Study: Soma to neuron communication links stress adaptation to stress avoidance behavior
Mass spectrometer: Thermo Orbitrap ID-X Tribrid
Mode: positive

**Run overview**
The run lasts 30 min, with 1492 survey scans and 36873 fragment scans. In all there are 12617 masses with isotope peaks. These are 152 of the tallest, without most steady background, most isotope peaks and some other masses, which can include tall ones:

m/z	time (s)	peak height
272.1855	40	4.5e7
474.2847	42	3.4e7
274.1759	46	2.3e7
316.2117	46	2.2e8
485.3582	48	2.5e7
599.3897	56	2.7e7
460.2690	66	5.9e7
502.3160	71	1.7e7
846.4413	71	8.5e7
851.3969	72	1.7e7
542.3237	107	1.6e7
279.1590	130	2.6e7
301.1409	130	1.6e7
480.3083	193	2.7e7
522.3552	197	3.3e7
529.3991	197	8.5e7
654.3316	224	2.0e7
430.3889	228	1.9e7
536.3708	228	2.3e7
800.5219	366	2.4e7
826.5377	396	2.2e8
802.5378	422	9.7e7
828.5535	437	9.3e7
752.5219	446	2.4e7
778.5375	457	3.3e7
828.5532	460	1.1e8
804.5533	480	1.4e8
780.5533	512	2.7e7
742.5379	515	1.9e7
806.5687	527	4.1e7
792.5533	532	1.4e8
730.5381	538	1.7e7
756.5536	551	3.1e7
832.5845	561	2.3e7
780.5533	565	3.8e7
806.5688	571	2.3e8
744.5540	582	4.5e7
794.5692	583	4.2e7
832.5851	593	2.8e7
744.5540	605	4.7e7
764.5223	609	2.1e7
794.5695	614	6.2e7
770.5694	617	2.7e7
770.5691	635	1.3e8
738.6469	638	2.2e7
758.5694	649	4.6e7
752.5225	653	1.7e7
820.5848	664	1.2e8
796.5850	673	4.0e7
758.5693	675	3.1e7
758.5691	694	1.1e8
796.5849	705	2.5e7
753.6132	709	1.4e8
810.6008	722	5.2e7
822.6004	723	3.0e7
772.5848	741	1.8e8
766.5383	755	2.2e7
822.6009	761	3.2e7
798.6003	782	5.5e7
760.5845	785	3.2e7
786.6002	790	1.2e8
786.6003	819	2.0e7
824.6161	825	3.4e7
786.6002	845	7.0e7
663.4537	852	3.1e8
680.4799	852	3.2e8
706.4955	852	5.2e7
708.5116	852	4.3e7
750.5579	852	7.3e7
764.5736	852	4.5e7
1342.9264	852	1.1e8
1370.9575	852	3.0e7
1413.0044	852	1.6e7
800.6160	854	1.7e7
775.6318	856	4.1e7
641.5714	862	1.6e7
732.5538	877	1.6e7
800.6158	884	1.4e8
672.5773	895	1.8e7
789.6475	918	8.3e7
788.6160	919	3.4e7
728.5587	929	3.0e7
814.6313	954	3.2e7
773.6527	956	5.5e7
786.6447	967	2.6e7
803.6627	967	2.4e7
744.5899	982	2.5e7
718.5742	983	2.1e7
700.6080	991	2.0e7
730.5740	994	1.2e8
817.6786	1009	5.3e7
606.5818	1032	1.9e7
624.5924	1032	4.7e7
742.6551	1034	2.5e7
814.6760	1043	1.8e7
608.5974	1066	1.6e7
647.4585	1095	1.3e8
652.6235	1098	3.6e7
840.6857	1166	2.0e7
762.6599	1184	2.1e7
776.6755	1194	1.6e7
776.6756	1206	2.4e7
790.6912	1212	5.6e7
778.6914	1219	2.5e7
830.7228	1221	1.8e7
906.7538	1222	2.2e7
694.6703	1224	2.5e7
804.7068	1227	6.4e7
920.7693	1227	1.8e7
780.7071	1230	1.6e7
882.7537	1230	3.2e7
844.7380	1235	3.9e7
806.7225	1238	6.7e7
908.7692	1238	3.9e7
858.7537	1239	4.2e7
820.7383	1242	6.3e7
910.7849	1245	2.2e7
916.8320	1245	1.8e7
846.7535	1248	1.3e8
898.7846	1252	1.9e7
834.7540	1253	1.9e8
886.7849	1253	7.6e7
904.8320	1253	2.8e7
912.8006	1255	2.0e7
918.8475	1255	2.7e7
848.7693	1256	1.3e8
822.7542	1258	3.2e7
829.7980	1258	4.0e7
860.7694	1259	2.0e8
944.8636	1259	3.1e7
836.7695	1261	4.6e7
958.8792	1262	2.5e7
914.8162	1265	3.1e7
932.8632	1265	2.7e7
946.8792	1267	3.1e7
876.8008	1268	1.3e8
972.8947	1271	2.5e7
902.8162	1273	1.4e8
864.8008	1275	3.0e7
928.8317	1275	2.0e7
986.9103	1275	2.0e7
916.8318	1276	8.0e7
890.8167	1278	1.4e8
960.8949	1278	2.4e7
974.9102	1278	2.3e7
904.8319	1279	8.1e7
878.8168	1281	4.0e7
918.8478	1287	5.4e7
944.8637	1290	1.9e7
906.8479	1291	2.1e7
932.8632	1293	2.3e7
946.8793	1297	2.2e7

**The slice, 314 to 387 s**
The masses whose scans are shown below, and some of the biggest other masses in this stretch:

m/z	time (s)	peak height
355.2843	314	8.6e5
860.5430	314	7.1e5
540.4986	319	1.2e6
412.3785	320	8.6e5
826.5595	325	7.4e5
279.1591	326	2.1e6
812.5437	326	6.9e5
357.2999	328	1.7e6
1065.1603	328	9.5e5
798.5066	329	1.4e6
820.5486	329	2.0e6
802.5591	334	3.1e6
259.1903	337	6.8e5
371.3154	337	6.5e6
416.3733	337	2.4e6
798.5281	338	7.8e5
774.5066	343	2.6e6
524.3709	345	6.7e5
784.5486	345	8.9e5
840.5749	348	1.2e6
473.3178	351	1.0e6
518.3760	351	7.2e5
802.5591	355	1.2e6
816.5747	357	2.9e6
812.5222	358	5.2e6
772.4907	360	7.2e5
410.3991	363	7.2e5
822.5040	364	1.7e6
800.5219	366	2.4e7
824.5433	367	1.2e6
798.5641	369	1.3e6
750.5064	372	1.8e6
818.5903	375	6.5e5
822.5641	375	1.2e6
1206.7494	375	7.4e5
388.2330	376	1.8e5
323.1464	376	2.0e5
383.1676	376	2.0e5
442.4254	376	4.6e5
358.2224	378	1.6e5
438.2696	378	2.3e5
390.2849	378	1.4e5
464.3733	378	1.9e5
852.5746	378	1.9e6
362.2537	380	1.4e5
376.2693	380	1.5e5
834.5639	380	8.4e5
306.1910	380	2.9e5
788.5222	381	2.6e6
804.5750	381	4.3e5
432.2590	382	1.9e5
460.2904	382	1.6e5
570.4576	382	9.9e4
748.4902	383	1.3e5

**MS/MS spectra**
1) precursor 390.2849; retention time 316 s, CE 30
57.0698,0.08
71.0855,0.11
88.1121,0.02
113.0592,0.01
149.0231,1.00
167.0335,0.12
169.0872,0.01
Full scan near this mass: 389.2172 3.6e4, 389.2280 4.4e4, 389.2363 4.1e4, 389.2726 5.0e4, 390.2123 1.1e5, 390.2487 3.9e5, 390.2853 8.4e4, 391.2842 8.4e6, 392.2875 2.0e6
Ion formula probably C20H40NO6+. Another ion of the same compound would help confirm this. Confidence 0.71. The spectrum may be mixed.
Peak assignments:
  57.0698: C4H9+
  71.0855: C5H11+
  149.0231: C8H5O3+
  167.0335: C8H7O4+

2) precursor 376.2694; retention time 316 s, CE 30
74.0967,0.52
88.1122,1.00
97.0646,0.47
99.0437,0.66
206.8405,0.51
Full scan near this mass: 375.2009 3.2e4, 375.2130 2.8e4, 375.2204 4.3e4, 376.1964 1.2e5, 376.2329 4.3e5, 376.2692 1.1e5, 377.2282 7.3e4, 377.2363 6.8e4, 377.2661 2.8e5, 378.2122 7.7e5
Ion formula probably C19H38NO6+. Confidence 0.69. The spectrum may be mixed.
Peak assignments:
  74.0967: C4H12N+
  88.1122: C5H14N+
  97.0646: C6H9O+
  99.0437: C5H7O2+

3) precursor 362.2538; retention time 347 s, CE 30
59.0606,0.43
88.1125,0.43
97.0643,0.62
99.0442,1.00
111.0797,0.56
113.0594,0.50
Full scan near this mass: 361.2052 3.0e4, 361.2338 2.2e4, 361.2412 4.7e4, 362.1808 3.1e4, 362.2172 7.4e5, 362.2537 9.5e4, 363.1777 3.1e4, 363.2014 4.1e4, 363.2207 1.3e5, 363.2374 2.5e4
Ion formula probably C18H36NO6+. Confidence 0.87. The spectrum may be mixed.
Peak assignments:
  88.1125: C5H14N+
  97.0643: C6H9O+
  99.0442: C5H7O2+
  111.0797: C7H11O+
  113.0594: C6H9O2+

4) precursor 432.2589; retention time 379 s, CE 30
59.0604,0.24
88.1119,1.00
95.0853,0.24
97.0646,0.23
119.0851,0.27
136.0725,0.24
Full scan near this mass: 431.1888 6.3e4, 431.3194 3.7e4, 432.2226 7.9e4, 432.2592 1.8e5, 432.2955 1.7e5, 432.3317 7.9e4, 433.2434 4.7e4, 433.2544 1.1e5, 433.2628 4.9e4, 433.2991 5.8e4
By mass alone: 119.0851 C9H11+, 97.0646 C6H9O+, 95.0853 C7H11+, 88.1119 C5H14N+, 59.0604 C2H7N2+. The spectrum may be mixed.

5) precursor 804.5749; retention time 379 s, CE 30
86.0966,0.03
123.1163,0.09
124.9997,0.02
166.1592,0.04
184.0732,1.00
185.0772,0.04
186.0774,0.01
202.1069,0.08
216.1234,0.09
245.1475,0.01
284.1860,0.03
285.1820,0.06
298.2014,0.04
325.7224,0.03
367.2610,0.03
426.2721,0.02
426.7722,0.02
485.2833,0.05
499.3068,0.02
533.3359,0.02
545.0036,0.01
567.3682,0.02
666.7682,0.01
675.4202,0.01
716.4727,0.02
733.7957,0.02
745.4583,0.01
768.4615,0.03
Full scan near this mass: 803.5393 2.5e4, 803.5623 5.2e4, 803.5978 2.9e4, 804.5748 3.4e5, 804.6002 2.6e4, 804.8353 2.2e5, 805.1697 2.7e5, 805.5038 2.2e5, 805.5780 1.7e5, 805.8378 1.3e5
Ion formula probably C43H83NO10P+. Confidence 0.63. The spectrum may be mixed.
Peak assignments:
  123.1163: C9H15+
  184.0732: C5H15NO4P+
  202.1069: C9H16NO4+
  216.1234: C10H18NO4+
  285.1820: C12H30O5P+

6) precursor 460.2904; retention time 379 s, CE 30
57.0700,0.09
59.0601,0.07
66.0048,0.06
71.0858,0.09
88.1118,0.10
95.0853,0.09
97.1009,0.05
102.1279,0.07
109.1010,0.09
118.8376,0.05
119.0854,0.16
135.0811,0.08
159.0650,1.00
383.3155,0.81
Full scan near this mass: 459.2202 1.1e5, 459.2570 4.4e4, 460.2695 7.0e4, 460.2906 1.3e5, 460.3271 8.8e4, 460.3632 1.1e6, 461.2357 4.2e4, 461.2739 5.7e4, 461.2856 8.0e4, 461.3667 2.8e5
Ion formula probably C23H42NO8+. This spectrum alone may not be enough to confirm it. Confidence 0.62. The spectrum may be mixed.
Peak assignments:
  57.0700: C4H9+
  71.0858: C5H11+
  95.0853: C7H11+
  97.1009: C7H13+
  109.1010: C8H13+
  119.0854: C9H11+
  135.0811: C9H11O+
  159.0650: C7H11O4+

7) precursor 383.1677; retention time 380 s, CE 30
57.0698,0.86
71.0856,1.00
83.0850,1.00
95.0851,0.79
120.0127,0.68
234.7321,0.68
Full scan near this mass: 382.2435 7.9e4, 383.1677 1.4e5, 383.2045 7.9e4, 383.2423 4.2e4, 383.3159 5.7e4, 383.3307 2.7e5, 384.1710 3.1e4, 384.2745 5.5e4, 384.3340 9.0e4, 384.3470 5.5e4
Ion formula C17H28NaO8+; adduct and structure open. Another ion of the same compound would help confirm this. Confidence 0.93.
Peak assignments:
  57.0698: C4H9+
  71.0856: C5H11+
  83.0850: C6H11+
  95.0851: C7H11+

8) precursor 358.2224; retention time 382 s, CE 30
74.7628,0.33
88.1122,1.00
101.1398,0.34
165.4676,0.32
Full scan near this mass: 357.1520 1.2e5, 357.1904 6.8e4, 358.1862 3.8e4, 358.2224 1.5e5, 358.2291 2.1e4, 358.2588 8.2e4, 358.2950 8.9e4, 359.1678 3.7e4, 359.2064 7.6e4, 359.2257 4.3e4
Ion formula probably C18H32NO6+. Another ion of the same compound would help confirm this. Confidence 0.74. The spectrum may be mixed.
Peak assignments:
  88.1122: C5H14N+

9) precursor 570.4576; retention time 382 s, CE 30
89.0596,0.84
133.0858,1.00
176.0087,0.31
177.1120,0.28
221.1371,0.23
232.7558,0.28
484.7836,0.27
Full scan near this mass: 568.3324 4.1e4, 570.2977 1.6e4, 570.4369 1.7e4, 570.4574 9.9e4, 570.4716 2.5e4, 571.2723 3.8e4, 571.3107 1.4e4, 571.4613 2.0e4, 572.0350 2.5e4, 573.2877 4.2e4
Likely formula C29H60O9 ([M+NH4]+, ion C29H64NO9+). Confidence 0.89. Likely class: Organooxygen compounds.
Peak assignments:
  89.0596: C4H9O2+
  133.0858: C6H13O3+
  177.1120: C8H17O4+
  221.1371: C10H21O5+

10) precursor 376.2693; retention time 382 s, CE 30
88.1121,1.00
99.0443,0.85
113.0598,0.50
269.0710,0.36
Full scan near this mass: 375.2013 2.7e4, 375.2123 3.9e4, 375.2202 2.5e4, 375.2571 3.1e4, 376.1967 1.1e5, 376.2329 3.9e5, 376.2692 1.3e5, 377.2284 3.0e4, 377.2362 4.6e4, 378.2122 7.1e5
Ion formula C19H38NO6+; adduct and structure open. Confidence 0.94.
Peak assignments:
  88.1121: C5H14N+
  99.0443: C5H7O2+
  113.0598: C6H9O2+

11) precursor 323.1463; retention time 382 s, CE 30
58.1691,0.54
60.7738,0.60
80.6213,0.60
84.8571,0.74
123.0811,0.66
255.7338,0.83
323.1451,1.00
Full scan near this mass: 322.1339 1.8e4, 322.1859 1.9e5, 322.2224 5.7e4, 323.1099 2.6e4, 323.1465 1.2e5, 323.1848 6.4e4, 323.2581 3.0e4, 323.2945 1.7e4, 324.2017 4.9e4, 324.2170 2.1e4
Ion formula C15H24NaO6+; adduct and structure open. Another ion of the same compound would help confirm this. Some main peaks are unassigned, so the spectrum may be mixed. The spectrum may be mixed.

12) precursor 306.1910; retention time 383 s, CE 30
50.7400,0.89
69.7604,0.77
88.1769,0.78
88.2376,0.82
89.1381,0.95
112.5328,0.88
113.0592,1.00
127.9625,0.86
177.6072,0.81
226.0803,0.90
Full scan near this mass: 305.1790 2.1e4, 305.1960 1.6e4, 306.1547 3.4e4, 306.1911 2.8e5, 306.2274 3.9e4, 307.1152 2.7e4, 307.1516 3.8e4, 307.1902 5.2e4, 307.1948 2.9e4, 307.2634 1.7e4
Ion formula C14H28NO6+; adduct and structure open. A better scan would help confirm this. Some main peaks are unassigned, so the spectrum may be mixed.

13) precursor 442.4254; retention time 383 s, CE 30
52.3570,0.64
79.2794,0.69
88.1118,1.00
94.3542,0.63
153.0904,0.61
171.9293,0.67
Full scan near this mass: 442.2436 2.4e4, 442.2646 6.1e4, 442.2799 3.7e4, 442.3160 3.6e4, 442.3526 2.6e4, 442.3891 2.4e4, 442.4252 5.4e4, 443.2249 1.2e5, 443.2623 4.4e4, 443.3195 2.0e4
Ion formula C27H56NO3+; adduct and structure open. Some main peaks are unassigned, so the spectrum may be mixed. The spectrum may be mixed.

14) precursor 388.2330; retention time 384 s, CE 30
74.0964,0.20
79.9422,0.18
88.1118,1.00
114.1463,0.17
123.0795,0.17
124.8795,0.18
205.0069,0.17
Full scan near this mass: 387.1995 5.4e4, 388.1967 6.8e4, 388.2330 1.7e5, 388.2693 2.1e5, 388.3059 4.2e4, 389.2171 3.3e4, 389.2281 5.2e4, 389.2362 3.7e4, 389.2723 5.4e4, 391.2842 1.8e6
Ion formula probably C19H34NO7+. Another ion of the same compound would help confirm this. Confidence 0.86. The spectrum may be mixed.
Peak assignments:
  74.0964: C4H12N+
  88.1118: C5H14N+
  123.0795: C8H11O+

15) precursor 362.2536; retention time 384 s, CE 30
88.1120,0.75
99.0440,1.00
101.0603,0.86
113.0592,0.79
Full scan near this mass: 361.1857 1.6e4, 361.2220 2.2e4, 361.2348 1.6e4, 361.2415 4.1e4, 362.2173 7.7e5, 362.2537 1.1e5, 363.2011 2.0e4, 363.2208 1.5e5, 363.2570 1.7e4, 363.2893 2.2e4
Ion formula probably C18H36NO6+. Confidence 0.60. The spectrum may be mixed.
Peak assignments:
  88.1120: C5H14N+
  99.0440: C5H7O2+
  101.0603: C5H9O2+
  113.0592: C6H9O2+

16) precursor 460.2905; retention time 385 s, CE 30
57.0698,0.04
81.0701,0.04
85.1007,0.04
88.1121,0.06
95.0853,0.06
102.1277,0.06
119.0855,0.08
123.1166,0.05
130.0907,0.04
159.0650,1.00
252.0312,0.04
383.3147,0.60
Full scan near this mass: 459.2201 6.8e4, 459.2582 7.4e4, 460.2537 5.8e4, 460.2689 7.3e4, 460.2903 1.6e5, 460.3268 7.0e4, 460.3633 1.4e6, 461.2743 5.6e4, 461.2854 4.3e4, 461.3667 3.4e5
By mass alone: 159.0650 C7H11O4+, 123.1166 C9H15+, 119.0855 C9H11+, 102.1277 C6H16N+, 95.0853 C7H11+, 88.1121 C5H14N+. The spectrum may be mixed.

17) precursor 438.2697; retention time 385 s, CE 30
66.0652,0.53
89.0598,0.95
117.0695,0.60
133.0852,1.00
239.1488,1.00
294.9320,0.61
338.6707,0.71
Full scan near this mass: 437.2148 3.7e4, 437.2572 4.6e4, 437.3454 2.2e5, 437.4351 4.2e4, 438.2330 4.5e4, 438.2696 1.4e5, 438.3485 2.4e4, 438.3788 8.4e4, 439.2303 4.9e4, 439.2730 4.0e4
Ion formula probably C20H40NO9+. Another ion of the same compound would help confirm this. Confidence 0.54. The spectrum may be mixed.
Peak assignments:
  89.0598: C4H9O2+
  117.0695: C9H9+
  133.0852: C6H13O3+
  239.1488: C10H23O6+

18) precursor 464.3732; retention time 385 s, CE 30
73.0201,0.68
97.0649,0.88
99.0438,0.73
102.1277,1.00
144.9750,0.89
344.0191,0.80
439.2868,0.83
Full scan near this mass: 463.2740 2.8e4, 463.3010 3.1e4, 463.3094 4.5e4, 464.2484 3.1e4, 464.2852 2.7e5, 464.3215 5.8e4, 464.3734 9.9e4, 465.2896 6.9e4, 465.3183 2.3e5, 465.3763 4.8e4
Ion formula probably C28H50NO4+. A better scan would help confirm this. Some main peaks are unassigned, so the spectrum may be mixed. The spectrum may be mixed.

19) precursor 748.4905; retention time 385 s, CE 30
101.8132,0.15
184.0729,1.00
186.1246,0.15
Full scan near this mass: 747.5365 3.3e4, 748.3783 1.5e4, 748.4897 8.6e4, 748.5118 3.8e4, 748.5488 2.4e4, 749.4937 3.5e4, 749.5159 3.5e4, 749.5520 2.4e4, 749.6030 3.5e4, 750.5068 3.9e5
Tentatively the lipid PC 34:7 (C42H70NO8P, [M+H]+). A better scan would help confirm this. Confidence 0.67.
Peak assignments:
  184.0729: C5H15NO4P+

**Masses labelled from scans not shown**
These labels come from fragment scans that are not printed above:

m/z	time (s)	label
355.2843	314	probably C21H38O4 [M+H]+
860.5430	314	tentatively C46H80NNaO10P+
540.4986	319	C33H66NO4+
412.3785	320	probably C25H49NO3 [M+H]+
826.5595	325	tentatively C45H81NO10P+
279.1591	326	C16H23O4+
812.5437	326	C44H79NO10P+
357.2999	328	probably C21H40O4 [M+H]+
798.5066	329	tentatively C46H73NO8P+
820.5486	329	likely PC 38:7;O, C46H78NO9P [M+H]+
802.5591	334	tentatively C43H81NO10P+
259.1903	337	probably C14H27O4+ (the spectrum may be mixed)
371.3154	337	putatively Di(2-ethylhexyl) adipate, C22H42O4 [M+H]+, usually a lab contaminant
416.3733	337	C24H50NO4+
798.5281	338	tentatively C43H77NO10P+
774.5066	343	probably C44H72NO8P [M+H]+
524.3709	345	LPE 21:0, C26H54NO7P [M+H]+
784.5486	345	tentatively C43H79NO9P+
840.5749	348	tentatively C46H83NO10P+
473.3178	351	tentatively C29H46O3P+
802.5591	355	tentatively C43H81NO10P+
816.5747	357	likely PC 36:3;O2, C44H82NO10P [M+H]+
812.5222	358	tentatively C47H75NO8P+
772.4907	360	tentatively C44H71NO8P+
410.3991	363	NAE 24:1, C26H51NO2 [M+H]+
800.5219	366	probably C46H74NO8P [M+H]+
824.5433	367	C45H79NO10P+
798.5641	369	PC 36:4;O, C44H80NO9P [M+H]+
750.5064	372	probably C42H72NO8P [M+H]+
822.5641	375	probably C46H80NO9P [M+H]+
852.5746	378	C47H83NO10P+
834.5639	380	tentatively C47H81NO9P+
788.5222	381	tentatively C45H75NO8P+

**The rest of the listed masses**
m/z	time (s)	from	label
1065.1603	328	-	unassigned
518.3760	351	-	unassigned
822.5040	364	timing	probably [M+Na]+ of the molecule that gives 800.5219 (C46H74NO8P)
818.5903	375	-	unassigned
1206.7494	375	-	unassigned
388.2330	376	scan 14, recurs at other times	tentatively C19H34NO7+ (the spectrum may be mixed) (perhaps background, or a peak's tail)
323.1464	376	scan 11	probably C15H24NaO6+ (the spectrum may be mixed)
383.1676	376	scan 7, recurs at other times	probably C17H28NaO8+ (perhaps background, or a peak's tail)
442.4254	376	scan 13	probably C27H56NO3+ (the spectrum may be mixed)
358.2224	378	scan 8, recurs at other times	tentatively C18H32NO6+ (the spectrum may be mixed) (perhaps background, or a peak's tail)
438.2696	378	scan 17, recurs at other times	tentatively C20H40NO9+ (the spectrum may be mixed) (perhaps background, or a peak's tail)
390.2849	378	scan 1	tentatively C20H40NO6+ (the spectrum may be mixed)
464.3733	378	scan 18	tentatively C28H50NO4+ (the spectrum may be mixed)
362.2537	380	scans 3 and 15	tentatively C18H36NO6+ (the spectrum may be mixed)
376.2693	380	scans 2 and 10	tentatively C19H38NO6+ (the spectrum may be mixed)
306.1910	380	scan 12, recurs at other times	probably C14H28NO6+ (the spectrum may be mixed) (perhaps background, or a peak's tail)
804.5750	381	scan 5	tentatively C43H83NO10P+ (the spectrum may be mixed)
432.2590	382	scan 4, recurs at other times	unassigned (perhaps background, or a peak's tail)
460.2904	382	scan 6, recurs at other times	tentatively C23H42NO8+ (the spectrum may be mixed) (perhaps background, or a peak's tail)
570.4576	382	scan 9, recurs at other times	probably C29H60O9 [M+NH4]+ (perhaps background, or a peak's tail)
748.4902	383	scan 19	tentatively PC 34:7, C42H70NO8P [M+H]+

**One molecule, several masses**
- At 366 s, 2 masses probably come from one molecule, C46H74NO8P: 800.5219 [M+H]+ and 822.5040 [M+Na]+.